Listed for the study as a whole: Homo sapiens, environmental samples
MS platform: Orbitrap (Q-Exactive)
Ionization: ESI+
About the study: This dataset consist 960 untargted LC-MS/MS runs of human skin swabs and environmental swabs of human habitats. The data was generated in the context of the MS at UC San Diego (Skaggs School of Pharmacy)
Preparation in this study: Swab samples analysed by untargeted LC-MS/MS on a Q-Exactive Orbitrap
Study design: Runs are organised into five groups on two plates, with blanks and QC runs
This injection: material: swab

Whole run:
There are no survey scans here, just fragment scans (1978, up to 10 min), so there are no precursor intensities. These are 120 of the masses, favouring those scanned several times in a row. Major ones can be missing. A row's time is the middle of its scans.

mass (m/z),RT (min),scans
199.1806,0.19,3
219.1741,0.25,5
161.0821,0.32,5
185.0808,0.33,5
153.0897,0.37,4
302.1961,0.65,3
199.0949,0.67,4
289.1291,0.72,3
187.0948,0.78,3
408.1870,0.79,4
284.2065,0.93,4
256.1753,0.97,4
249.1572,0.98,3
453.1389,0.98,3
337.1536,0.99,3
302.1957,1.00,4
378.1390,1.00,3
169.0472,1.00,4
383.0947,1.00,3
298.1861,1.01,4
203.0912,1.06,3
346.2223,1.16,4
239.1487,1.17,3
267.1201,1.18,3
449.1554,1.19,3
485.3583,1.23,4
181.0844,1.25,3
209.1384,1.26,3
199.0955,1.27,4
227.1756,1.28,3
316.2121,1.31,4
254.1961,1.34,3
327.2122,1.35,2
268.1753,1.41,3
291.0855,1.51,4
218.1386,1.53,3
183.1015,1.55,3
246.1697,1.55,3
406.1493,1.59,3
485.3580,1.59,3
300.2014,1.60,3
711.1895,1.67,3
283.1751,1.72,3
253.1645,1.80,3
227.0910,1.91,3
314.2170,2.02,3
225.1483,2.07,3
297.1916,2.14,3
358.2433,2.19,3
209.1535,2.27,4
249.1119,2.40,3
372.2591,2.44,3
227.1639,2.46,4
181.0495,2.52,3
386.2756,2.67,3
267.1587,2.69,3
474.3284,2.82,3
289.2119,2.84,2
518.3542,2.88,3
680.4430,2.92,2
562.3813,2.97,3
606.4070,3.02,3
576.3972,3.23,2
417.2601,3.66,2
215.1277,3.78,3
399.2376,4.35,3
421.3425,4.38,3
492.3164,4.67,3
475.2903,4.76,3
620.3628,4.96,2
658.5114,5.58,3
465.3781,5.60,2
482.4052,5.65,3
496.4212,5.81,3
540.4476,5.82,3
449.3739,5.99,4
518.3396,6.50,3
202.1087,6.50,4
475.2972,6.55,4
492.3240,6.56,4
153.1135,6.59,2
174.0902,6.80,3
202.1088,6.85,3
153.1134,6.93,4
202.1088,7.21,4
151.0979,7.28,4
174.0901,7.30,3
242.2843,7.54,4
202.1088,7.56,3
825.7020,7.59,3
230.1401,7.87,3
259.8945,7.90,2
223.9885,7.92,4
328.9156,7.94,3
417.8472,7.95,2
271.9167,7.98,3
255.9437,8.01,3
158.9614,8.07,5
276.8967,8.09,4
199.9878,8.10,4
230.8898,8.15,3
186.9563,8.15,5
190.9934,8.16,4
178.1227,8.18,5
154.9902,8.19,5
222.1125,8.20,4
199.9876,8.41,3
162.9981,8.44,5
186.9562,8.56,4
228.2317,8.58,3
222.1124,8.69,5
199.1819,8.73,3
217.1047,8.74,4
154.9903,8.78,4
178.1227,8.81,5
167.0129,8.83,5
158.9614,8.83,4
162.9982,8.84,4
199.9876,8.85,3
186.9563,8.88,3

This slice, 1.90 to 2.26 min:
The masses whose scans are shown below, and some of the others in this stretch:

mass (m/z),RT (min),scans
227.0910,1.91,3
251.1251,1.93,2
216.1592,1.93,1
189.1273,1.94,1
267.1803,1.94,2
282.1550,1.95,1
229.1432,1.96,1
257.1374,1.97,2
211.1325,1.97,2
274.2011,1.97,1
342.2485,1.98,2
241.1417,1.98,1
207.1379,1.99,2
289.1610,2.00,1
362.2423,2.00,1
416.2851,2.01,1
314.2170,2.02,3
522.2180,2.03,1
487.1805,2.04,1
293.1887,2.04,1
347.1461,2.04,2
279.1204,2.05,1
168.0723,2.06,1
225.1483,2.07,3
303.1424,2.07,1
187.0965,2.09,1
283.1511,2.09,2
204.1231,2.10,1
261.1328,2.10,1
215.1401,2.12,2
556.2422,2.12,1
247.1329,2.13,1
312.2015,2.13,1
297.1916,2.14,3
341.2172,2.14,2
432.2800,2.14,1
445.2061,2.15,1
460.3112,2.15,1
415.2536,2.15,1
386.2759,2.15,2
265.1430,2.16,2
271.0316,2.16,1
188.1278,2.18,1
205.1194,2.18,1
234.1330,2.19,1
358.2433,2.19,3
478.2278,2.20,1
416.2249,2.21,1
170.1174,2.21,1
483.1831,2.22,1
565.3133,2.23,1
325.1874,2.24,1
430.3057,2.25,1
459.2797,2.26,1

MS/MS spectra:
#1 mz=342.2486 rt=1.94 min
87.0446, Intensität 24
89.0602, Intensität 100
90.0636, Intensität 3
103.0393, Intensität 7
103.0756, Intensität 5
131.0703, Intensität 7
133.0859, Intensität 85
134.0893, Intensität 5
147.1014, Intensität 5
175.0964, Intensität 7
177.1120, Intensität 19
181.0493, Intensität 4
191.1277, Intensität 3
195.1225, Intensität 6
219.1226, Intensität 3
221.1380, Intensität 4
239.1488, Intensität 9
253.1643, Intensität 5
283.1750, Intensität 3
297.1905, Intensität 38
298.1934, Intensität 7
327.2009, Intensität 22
Ion C15H36NO7+, likely [M+NH4]+ of C15H32O7; structure open.
Peaks: 297.1905 C13H29O7+ (C2H7N lost) | 253.1643 C11H25O6+ (C4H11NO lost) | 239.1488 C10H23O6+ (C5H13NO lost) | 195.1225 C8H19O5+ (C7H17NO2 lost) | 175.0964 C8H15O4+ | 147.1014 C7H15O3+ | 131.0703 C6H11O3+ | 103.0756 C5H11O2+ | 103.0393 C4H7O3+ | 89.0602 C4H9O2+ | 87.0446 C4H7O2+

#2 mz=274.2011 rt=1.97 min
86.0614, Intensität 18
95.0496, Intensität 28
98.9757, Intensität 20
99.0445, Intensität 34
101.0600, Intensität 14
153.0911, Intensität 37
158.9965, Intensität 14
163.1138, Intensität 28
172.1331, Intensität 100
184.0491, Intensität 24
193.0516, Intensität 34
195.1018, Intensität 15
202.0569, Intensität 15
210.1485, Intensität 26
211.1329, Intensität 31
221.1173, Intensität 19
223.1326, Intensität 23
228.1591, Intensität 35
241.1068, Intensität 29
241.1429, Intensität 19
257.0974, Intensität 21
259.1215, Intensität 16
Ion C14H28NO4+, likely [M+H]+ of C14H27NO4; structure open.

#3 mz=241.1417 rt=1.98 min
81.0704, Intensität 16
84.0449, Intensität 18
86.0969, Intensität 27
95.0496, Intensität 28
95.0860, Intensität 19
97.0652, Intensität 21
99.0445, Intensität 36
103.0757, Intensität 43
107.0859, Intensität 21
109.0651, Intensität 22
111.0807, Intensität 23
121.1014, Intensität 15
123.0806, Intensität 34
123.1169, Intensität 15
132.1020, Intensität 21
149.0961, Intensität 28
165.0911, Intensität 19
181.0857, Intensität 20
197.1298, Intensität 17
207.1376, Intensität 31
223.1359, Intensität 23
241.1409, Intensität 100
Low-mass fragments fit 149.0961 C10H13O+, 132.1020 C6H14NO2+, 123.1169 C9H15+, 123.0806 C8H11O+, 121.1014 C9H13+, 111.0807 C7H11O+, 103.0757 C5H11O2+, 86.0969 C5H12N+. Possible markers: 86.0969 (leucine or isoleucine immonium). Formula: undetermined. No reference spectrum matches.

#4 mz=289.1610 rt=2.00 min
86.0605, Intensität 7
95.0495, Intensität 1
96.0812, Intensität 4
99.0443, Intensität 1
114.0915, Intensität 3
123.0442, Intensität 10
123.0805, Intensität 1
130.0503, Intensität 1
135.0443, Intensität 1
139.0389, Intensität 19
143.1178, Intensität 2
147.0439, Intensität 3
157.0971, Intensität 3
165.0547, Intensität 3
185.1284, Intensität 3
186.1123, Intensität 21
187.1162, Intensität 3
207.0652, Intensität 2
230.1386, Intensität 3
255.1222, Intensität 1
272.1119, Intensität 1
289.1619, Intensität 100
Ion formula probably C12H26NaO6+. Another ion of the same compound would help confirm this.

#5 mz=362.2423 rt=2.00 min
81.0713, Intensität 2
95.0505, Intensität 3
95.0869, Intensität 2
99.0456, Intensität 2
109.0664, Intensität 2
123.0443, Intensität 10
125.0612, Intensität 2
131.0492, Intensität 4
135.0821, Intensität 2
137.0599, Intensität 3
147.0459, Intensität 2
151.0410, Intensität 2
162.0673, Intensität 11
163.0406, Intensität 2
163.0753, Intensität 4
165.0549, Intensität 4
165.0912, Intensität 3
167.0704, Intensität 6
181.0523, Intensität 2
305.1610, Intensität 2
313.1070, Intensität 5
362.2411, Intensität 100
Low-mass fragments fit 137.0599 C8H9O2+, 123.0443 C7H7O2+. Formula: undetermined. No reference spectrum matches.

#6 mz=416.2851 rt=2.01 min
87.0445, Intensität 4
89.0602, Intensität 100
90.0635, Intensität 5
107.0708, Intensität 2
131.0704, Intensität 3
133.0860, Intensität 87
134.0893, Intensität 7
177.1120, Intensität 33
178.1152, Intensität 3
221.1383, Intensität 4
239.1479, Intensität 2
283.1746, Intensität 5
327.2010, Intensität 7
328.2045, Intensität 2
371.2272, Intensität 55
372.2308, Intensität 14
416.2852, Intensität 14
Ion C18H42NO9+, likely [M+NH4]+ of C18H38O9; structure open. Class: Organooxygen compounds.
Structure candidates for C18H38O9 [M+NH4]+, most likely first: 3,6,9,12,15,18,21,24-octaoxahexacosan-1-ol, CCOCCOCCOCCOCCOCCOCCOCCOCCO (0.41) | not listed (0.59)
Peaks: 416.2852 C18H42NO9+ precursor | 371.2272 C16H35O9+ (C2H7N lost) | 327.2010 C14H31O8+ (C4H11NO lost) | 221.1383 C10H21O5+ | 89.0602 C4H9O2+ | 87.0445 C4H7O2+

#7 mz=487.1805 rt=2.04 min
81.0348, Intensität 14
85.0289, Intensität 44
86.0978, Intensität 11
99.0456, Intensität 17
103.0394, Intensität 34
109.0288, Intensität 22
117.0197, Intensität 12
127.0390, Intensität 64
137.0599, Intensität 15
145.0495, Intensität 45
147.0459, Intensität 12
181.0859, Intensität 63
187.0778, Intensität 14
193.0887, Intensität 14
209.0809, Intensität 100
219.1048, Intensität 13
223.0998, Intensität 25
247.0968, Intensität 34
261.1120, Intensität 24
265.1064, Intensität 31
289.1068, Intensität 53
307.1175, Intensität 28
Mass differences fit C6H12O6 to 307.1175. Low-mass fragments fit 145.0495 C6H9O4+, 127.0390 C6H7O3+, 109.0288 C6H5O2+, 103.0394 C4H7O3+, 85.0289 C4H5O2+. Formula: undetermined. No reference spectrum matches.

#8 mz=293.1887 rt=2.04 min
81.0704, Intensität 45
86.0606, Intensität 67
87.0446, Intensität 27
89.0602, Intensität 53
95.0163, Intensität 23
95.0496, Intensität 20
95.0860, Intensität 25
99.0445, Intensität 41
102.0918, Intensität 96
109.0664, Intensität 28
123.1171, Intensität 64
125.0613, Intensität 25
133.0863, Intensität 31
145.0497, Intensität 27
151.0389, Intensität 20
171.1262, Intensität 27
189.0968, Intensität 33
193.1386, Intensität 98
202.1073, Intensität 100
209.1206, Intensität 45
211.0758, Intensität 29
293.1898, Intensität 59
Low-mass fragments fit 123.1171 C9H15+, 102.0918 C5H12NO+, 95.0860 C7H11+, 95.0496 C6H7O+, 89.0602 C4H9O2+, 87.0446 C4H7O2+, 86.0606 C4H8NO+, 81.0704 C6H9+. Possible markers: 89.0602 (polyethylene glycol unit). Formula: undetermined. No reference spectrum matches.

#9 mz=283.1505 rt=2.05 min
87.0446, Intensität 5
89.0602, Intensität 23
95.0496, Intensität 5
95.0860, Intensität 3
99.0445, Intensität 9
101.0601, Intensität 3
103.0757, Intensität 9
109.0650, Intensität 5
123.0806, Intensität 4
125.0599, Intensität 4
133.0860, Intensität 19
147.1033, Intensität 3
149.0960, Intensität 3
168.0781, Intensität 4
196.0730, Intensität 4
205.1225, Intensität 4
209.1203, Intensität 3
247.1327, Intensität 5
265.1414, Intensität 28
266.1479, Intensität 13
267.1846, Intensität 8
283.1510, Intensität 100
Ion C13H24NaO5+, likely [M+Na]+ of C13H24O5; structure open. This scan alone may not settle the call.
Peaks: 283.1510 C13H24NaO5+ precursor | 265.1414 C13H22NaO4+ (H2O lost) | 205.1225 C13H17O2+ | 149.0960 C10H13O+ | 125.0599 C7H9O2+ | 123.0806 C8H11O+ | 109.0650 C7H9O+ | 103.0757 C5H11O2+ (C8H13NaO3 lost) | 101.0601 C5H9O2+ (C8H15NaO3 lost) | 99.0445 C5H7O2+ (C8H17NaO3 lost) | 95.0860 C7H11+ (C6H13NaO5 lost) | 95.0496 C6H7O+ | 89.0602 C4H9O2+ (C9H15NaO3 lost) | 87.0446 C4H7O2+ (C9H17NaO3 lost)

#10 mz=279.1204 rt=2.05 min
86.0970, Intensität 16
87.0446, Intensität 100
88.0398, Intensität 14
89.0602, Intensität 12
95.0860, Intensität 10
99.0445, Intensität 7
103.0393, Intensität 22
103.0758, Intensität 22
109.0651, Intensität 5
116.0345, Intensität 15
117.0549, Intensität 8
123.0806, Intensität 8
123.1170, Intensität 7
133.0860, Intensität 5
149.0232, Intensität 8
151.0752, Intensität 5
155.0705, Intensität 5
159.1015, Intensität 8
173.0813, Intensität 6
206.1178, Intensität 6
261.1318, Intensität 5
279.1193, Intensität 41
Low-mass fragments fit 173.0813 C8H13O4+, 159.1015 C8H15O3+, 155.0705 C8H11O3+, 123.1170 C9H15+, 123.0806 C8H11O+, 117.0549 C5H9O3+, 116.0345 C4H6NO3+, 103.0758 C5H11O2+, 103.0393 C4H7O3+, 99.0445 C5H7O2+, 95.0860 C7H11+, 89.0602 C4H9O2+, 88.0398 C3H6NO2+, 87.0446 C4H7O2+, 86.0970 C5H12N+. Possible markers: 86.0970 (leucine or isoleucine immonium). Formula: undetermined. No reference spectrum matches.

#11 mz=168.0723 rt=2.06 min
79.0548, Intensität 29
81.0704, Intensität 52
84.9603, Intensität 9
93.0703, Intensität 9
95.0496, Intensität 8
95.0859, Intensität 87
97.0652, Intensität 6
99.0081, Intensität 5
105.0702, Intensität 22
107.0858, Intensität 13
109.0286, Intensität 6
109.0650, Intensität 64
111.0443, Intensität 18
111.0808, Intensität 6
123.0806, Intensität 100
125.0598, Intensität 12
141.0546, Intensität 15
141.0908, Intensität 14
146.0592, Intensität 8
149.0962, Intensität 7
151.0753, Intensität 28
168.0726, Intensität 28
Low-mass fragments fit 107.0858 C8H11+, 105.0702 C8H9+, 95.0859 C7H11+, 93.0703 C7H9+. Formula: undetermined. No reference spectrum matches.

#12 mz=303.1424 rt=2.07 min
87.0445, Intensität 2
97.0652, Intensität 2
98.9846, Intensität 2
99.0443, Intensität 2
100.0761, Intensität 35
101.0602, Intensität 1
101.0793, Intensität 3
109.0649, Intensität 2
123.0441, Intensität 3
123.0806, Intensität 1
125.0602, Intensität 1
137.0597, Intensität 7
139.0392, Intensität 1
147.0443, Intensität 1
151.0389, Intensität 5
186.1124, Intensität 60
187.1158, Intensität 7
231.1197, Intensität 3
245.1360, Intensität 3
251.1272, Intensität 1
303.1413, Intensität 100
Low-mass fragments fit 123.0441 C7H7O2+, 100.0761 C5H10NO+. Formula: undetermined. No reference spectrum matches.

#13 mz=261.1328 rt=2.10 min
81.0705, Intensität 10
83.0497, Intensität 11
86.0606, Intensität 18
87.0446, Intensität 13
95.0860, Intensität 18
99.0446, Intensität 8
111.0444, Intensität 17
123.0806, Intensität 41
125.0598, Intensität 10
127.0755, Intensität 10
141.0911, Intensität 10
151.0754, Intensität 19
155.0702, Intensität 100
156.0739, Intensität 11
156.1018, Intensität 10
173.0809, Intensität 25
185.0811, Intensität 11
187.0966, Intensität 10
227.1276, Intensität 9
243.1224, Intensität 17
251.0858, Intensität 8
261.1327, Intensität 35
Ion C12H21O6+, likely [M+H]+ of C12H20O6; structure open. This scan alone may not settle the call.
Peaks: 261.1327 C12H21O6+ precursor | 243.1224 C12H19O5+ (H2O lost) | 187.0966 C9H15O4+ (C3H6O2 lost) | 185.0811 C9H13O4+ (C3H8O2 lost) | 173.0809 C8H13O4+ (C4H8O2 lost) | 155.0702 C8H11O3+ (C4H10O3 lost) | 151.0754 C9H11O2+ | 141.0911 C8H13O2+ (C4H8O4 lost) | 127.0755 C7H11O2+ (C5H10O4 lost) | 125.0598 C7H9O2+ (C5H12O4 lost) | 123.0806 C8H11O+ (C4H10O5 lost) | 111.0444 C6H7O2+ (C6H14O4 lost) | 99.0446 C5H7O2+ (C7H14O4 lost) | 95.0860 C7H11+ (C5H10O6 lost) | 87.0446 C4H7O2+ (C8H14O4 lost) | 83.0497 C5H7O+ (C7H14O5 lost) | 81.0705 C6H9+ (C6H12O6 lost)

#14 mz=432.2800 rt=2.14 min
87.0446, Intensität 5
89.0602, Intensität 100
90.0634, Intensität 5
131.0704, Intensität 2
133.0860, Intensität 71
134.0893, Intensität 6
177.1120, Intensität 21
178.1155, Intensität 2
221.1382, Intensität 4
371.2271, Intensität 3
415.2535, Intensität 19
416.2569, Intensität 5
[M+NH4]+ of C18H38O10, probably Nonaethylene glycol, OCCOCCOCCOCCOCCOCCOCCOCCOCCO. Class: Organooxygen compounds.
Structure candidates for C18H38O10 [M+NH4]+, most likely first: Nonaethylene glycol, OCCOCCOCCOCCOCCOCCOCCOCCOCCO (0.88) | not listed (0.12)
Peaks: 415.2535 C18H39O10+ (NH3 lost) | 89.0602 C4H9O2+ (piece *CCOCCO) | 87.0446 C4H7O2+

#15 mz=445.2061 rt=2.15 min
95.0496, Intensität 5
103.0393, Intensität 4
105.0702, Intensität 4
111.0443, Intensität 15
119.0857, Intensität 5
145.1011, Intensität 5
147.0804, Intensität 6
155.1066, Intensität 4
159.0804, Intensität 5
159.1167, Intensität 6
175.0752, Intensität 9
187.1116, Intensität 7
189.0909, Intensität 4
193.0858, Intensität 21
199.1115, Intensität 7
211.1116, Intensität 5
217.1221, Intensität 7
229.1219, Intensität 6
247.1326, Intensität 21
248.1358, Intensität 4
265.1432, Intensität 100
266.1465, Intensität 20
C21H32O10, [M+H]+, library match (level 2). SMILES C1(OC2CC3(C)COC(C)(C2)C3(O)C=CC(C)=CC(=O)O)OC(CO)C(O)C(O)C1O Stereochemistry is not determined.
Peaks: 265.1432 C15H21O4+ (C6H12O6 lost) | 247.1326 C15H19O3+ (C6H14O7 lost) | 229.1219 C15H17O2+ | 217.1221 C14H17O2+ | 211.1116 C15H15O+ | 199.1115 C14H15O+ | 193.0858 C11H13O3+ | 189.0909 C12H13O2+ | 187.1116 C13H15O+ | 175.0752 C11H11O2+ | 159.1167 C12H15+ | 159.0804 C11H11O+ | 147.0804 C10H11O+ | 145.1011 C11H13+ | 119.0857 C9H11+ | 111.0443 C6H7O2+ | 105.0702 C8H9+ | 95.0496 C6H7O+

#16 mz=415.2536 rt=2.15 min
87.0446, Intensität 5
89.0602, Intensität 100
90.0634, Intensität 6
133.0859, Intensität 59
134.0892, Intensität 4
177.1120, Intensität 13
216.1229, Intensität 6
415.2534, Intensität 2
Appears at about the same time as scan 14, and the two masses fit one molecule, C18H38O10, as [M+NH4]+ there and [M+H]+ here. C18H38O10, [M+H]+: Nonaethylene glycol or an isomer (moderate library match). OCCOCCOCCOCCOCCOCCOCCOCCOCCO.
Peaks: 415.2534 C18H39O10+ precursor | 89.0602 C4H9O2+ | 87.0446 C4H7O2+

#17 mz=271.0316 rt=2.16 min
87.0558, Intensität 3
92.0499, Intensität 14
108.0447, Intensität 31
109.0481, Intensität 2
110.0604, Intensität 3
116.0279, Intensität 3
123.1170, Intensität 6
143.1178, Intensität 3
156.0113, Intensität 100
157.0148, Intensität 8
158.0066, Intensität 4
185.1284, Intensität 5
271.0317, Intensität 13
Neutral formula C9H10N4O2S2 ([M+H]+); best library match sulfamethizole, SMILES Cc1nnc(NS(=O)(=O)c2ccc(N)cc2)s1.
Peaks: 271.0317 C9H11N4O2S2+ precursor | 156.0113 C6H6NO2S+ (piece *S(=O)(=O)c1ccc(N)cc1) | 116.0279 C3H6N3S+ (C6H5NO2S lost) | 108.0447 C6H6NO+ (C3H5N3OS2 lost) | 92.0499 C6H6N+ (piece *c1ccc(N)cc1)

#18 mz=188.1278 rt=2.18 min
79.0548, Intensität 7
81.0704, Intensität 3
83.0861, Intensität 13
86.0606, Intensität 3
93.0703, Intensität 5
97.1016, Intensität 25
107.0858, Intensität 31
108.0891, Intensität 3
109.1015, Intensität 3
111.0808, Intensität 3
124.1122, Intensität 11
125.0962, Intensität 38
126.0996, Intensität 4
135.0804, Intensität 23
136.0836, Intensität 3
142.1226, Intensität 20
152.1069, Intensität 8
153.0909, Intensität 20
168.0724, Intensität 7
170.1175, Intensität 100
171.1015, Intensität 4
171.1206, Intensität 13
Tentatively 9-amino-9-oxononanoic acid, NC(=O)CCCCCCCC(=O)O (C9H17NO3, [M+H]+).
Structure candidates for C9H17NO3 [M+H]+, most likely first: 9-amino-9-oxononanoic acid, NC(=O)CCCCCCCC(=O)O (0.52) | 8-amino-7-oxononanoic acid, CC(N)C(=O)CCCCCC(=O)O (0.07) | 8-amino-2-methyl-8-oxooctanoic acid, CC(CCCCCC(N)=O)C(=O)O (0.05) | not listed (0.36)
Peaks: 170.1175 C9H16NO2+ (H2O lost) | 153.0909 C9H13O2+ (H2O + NH3 lost) | 152.1069 C9H14NO+ (2 H2O lost) | 142.1226 C8H16NO+ (CH2O2 lost) | 135.0804 C9H11O+ (2 H2O + NH3 lost) | 125.0962 C8H13O+ (CH5NO2 lost) | 124.1122 C8H14N+ (CH2O2 + H2O lost) | 107.0858 C8H11+ | 97.1016 C7H13+ (C2H5NO3 lost) | 93.0703 C7H9+ | 83.0861 C6H11+ (C3H7NO3 lost) | 79.0548 C6H7+

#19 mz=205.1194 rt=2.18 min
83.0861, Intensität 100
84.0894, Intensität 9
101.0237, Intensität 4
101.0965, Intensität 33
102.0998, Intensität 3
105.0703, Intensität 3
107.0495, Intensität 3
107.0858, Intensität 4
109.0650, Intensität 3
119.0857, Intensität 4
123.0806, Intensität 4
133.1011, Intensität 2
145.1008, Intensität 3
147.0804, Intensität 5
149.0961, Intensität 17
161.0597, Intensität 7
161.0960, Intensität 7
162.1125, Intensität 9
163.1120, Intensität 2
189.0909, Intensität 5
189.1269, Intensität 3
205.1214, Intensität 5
Low-mass fragments fit 162.1125 C7H16NO3+, 161.0960 C11H13O+, 149.0961 C10H13O+, 101.0965 C6H13O+, 83.0861 C6H11+. Formula: undetermined. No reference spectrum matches.

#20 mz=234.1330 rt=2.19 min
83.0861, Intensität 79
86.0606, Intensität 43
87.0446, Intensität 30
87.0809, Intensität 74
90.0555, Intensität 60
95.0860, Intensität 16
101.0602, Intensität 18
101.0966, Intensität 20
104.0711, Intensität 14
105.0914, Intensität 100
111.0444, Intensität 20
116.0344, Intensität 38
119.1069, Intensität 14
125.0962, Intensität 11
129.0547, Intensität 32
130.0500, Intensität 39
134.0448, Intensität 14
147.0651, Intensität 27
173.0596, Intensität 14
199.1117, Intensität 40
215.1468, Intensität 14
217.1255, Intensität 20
Ion formula probably C10H20NO5+.
Peaks: 147.0651 C6H11O4+ (C4H9NO lost) | 134.0448 C4H8NO4+ (C6H12O lost) | 130.0500 C5H8NO3+ (C5H12O2 lost) | 129.0547 C6H9O3+ (C4H11NO2 lost) | 125.0962 C8H13O+ (C2H7NO4 lost) | 119.1069 C6H15O2+ (C4H5NO3 lost) | 116.0344 C4H6NO3+ (C6H14O2 lost) | 111.0444 C6H7O2+ | 105.0914 C5H13O2+ (C5H7NO3 lost) | 104.0711 C4H10NO2+ (C6H10O3 lost) | 101.0966 C6H13O+ (C4H7NO4 lost) | 101.0602 C5H9O2+ (C5H11NO3 lost) | 95.0860 C7H11+ (C3H9NO5 lost) | 90.0555 C3H8NO2+ (C7H12O3 lost) | 87.0809 C5H11O+ (C5H9NO4 lost) | 87.0446 C4H7O2+ (C6H13NO3 lost) | 86.0606 C4H8NO+ (C6H12O4 lost) | 83.0861 C6H11+ (C4H9NO5 lost)

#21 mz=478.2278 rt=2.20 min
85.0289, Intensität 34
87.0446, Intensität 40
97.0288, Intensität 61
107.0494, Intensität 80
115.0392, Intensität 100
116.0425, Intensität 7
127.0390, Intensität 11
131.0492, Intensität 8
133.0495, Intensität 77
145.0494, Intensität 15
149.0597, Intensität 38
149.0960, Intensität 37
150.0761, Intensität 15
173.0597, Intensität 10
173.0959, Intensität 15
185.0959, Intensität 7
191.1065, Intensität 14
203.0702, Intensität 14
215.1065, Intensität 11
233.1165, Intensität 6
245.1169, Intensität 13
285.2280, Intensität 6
C21H32O11, [M+NH4]+, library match (level 2). SMILES CC(CCc1ccc(O)cc1)OC1OC(COC2OCC(O)(CO)C2O)C(O)C(O)C1O A positional isomer or stereoisomer could give the same spectrum.
Peaks: 245.1169 C15H17O3+ | 215.1065 C14H15O2+ | 203.0702 C12H11O3+ | 191.1065 C12H15O2+ | 185.0959 C13H13O+ | 173.0959 C12H13O+ | 173.0597 C11H9O2+ | 150.0761 C5H12NO4+ | 149.0960 C10H13O+ | 149.0597 C9H9O2+ | 145.0494 C6H9O4+ | 133.0495 C5H9O4+ | 131.0492 C9H7O+ | 127.0390 C6H7O3+ | 115.0392 C5H7O3+ | 107.0494 C7H7O+ | 97.0288 C5H5O2+ | 87.0446 C4H7O2+ | 85.0289 C4H5O2+

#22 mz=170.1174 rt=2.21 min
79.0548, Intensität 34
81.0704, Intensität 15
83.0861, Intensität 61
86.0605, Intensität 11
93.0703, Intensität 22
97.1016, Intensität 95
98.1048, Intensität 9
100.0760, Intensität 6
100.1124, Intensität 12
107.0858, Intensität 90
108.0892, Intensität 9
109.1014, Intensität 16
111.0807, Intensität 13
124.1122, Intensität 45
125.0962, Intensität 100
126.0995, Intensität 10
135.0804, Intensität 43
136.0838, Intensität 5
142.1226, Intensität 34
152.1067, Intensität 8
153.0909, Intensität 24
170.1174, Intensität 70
Elutes with scan 18, and the two masses fit one molecule, C9H17NO3, as [M+H]+ there and [M+H-H2O]+ here. That would make the ion C9H16NO2+.
Peaks: 170.1174 C9H16NO2+ precursor | 153.0909 C9H13O2+ (NH3 lost) | 152.1067 C9H14NO+ (H2O lost) | 142.1226 C8H16NO+ (CO lost) | 135.0804 C9H11O+ (H2O + NH3 lost) | 125.0962 C8H13O+ (CH3NO lost) | 124.1122 C8H14N+ (CH2O2 lost) | 111.0807 C7H11O+ (C2H5NO lost) | 109.1014 C8H13+ (CH3NO2 lost) | 107.0858 C8H11+ (CH5NO2 lost) | 100.1124 C6H14N+ (C3H2O2 lost) | 100.0760 C5H10NO+ (C4H6O lost) | 97.1016 C7H13+ (C2H3NO2 lost) | 93.0703 C7H9+ (C2H7NO2 lost) | 86.0605 C4H8NO+ (C5H8O lost) | 83.0861 C6H11+ (C3H5NO2 lost) | 81.0704 C6H9+ (C3H7NO2 lost) | 79.0548 C6H7+ (C3H9NO2 lost)

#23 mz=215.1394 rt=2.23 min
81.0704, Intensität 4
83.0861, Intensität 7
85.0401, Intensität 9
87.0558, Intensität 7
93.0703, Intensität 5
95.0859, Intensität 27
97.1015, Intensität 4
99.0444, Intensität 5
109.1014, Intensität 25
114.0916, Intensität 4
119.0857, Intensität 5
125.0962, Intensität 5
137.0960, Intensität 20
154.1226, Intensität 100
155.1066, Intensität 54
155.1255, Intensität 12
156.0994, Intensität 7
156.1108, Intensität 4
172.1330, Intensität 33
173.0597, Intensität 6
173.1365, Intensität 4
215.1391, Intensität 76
Ion C10H19N2O3+, likely [M+H]+ of C10H18N2O3; structure open.
Structure candidates for C10H18N2O3 [M+H]+, most likely first: Dethiobiotin, CC1NC(=O)NC1CCCCCC(=O)O (0.38) | 2-[1-[(carbamoylamino)methyl]cyclohexyl]acetic acid, NC(=O)NCC1(CC(=O)O)CCCCC1 (0.04) | not listed (0.58)
Peaks: 215.1391 C10H19N2O3+ precursor | 172.1330 C9H18NO2+ (HNCO lost) | 155.1066 C9H15O2+ (CH4N2O lost) | 154.1226 C9H16NO+ (CH3NO2 lost) | 137.0960 C9H13O+ (CH6N2O2 lost) | 125.0962 C8H13O+ (C2H6N2O2 lost) | 119.0857 C9H11+ | 114.0916 C6H12NO+ (C4H7NO2 lost) | 109.1014 C8H13+ (C2H6N2O3 lost) | 99.0444 C5H7O2+ (C5H12N2O lost) | 97.1015 C7H13+ (C3H6N2O3 lost) | 95.0859 C7H11+ (C3H8N2O3 lost) | 93.0703 C7H9+ (C3H10N2O3 lost) | 87.0558 C3H7N2O+ (C7H12O2 lost) | 85.0401 C3H5N2O+ (C7H14O2 lost) | 83.0861 C6H11+ (C4H8N2O3 lost) | 81.0704 C6H9+ (C4H10N2O3 lost)

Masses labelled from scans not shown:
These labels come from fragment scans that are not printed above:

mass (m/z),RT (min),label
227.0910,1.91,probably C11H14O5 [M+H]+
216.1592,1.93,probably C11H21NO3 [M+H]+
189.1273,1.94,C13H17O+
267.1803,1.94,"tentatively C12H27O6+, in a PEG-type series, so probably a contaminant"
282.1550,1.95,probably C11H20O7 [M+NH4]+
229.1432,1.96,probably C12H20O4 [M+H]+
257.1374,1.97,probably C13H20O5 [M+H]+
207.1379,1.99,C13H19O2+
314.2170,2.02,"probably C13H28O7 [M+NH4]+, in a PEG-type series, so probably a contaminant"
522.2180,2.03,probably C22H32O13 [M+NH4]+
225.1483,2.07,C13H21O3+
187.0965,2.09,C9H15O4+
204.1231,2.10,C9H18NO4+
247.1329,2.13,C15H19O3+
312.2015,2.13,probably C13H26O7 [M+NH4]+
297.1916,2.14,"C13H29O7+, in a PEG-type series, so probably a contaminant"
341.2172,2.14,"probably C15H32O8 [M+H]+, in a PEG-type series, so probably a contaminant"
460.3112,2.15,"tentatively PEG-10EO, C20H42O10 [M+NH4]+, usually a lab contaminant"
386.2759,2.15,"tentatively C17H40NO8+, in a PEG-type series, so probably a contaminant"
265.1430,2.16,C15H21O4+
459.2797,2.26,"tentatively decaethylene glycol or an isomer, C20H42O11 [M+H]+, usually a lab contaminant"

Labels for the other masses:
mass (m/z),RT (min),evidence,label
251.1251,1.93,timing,probably [M+Na]+ of the molecule that gives 229.1432 (C12H20O4)
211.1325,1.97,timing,probably [M+H-H2O]+ of the molecule that gives 229.1432 (C12H20O4)
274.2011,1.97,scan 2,probably C14H27NO4 [M+H]+
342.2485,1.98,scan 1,"probably C15H32O7 [M+NH4]+, in a PEG-type series, so probably a contaminant"
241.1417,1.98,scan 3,unassigned
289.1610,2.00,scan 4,tentatively C12H26NaO6+
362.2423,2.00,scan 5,unassigned
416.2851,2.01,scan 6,"probably C18H38O9 [M+NH4]+, in a PEG-type series, so probably a contaminant"
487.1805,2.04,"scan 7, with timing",probably [M+H-H2O]+ of the molecule that gives 522.2180 (C22H32O13)
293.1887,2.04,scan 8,unassigned
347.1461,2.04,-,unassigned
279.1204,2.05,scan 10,unassigned
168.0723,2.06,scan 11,unassigned
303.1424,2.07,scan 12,unassigned
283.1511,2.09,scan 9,probably C13H24O5 [M+Na]+
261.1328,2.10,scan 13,probably C12H20O6 [M+H]+
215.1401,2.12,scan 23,probably C10H18N2O3 [M+H]+
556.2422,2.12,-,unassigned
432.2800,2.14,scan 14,"likely Nonaethylene glycol, C18H38O10 [M+NH4]+, usually a lab contaminant"
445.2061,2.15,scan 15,"putatively CC(C=CC1(O)C2(C)COC1(C)CC(OC1OC(CO)C(O)C(O)C1O)C2)=CC(=O)O or an isomer, C21H32O10 [M+H]+"
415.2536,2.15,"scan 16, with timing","probably [M+H]+ of the molecule that gives 432.2800 (likely Nonaethylene glycol), usually a lab contaminant"
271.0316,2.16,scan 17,"putatively sulfamethizole, C9H10N4O2S2 [M+H]+, often an added standard"
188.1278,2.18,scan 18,"tentatively 9-amino-9-oxononanoic acid, C9H17NO3 [M+H]+"
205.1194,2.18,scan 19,unassigned
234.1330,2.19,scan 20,tentatively C10H20NO5+
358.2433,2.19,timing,"probably [M+NH4]+ of the molecule that gives 341.2172 (C15H32O8), in a PEG-type series, so probably a contaminant"
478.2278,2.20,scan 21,"putatively CC(CCc1ccc(O)cc1)OC1OC(COC2OCC(O)(CO)C2O)C(O)C(O)C1O or an isomer, C21H32O11 [M+NH4]+"
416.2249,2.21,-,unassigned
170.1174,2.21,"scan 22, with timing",probably [M+H-H2O]+ of the molecule that gives 188.1278 (tentatively 9-amino-9-oxononanoic acid)
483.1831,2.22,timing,probably [M+Na]+ of the molecule that gives 478.2278 (C21H32O11)
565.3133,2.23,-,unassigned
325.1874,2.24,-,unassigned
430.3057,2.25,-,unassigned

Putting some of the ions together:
- At 1.96 min, 3 masses probably come from one molecule, C12H20O4: 229.1432 [M+H]+, 251.1251 [M+Na]+ and 211.1325 [M+H-H2O]+.
- At 2.03 min, 2 masses probably come from one molecule, C22H32O13: 522.2180 [M+NH4]+ and 487.1805 [M+H-H2O]+.
- At 2.14 min, 2 masses probably come from one molecule, C15H32O8, in a PEG-type series, so probably a contaminant: 341.2172 [M+H]+ and 358.2433 [M+NH4]+.
- At 2.14 min, 2 masses probably come from one molecule, likely Nonaethylene glycol (C18H38O10), usually a lab contaminant: 432.2800 [M+NH4]+ and 415.2536 [M+H]+.
- At 2.18 min, 2 masses probably come from one molecule, tentatively 9-amino-9-oxononanoic acid (C9H17NO3): 188.1278 [M+H]+ and 170.1174 [M+H-H2O]+.
- At 2.20 min, 2 masses probably come from one molecule, putatively CC(CCc1ccc(O)cc1)OC1OC(COC2OCC(O)(CO)C2O)C(O)C(O)C1O or an isomer (C21H32O11): 478.2278 [M+NH4]+ and 483.1831 [M+Na]+.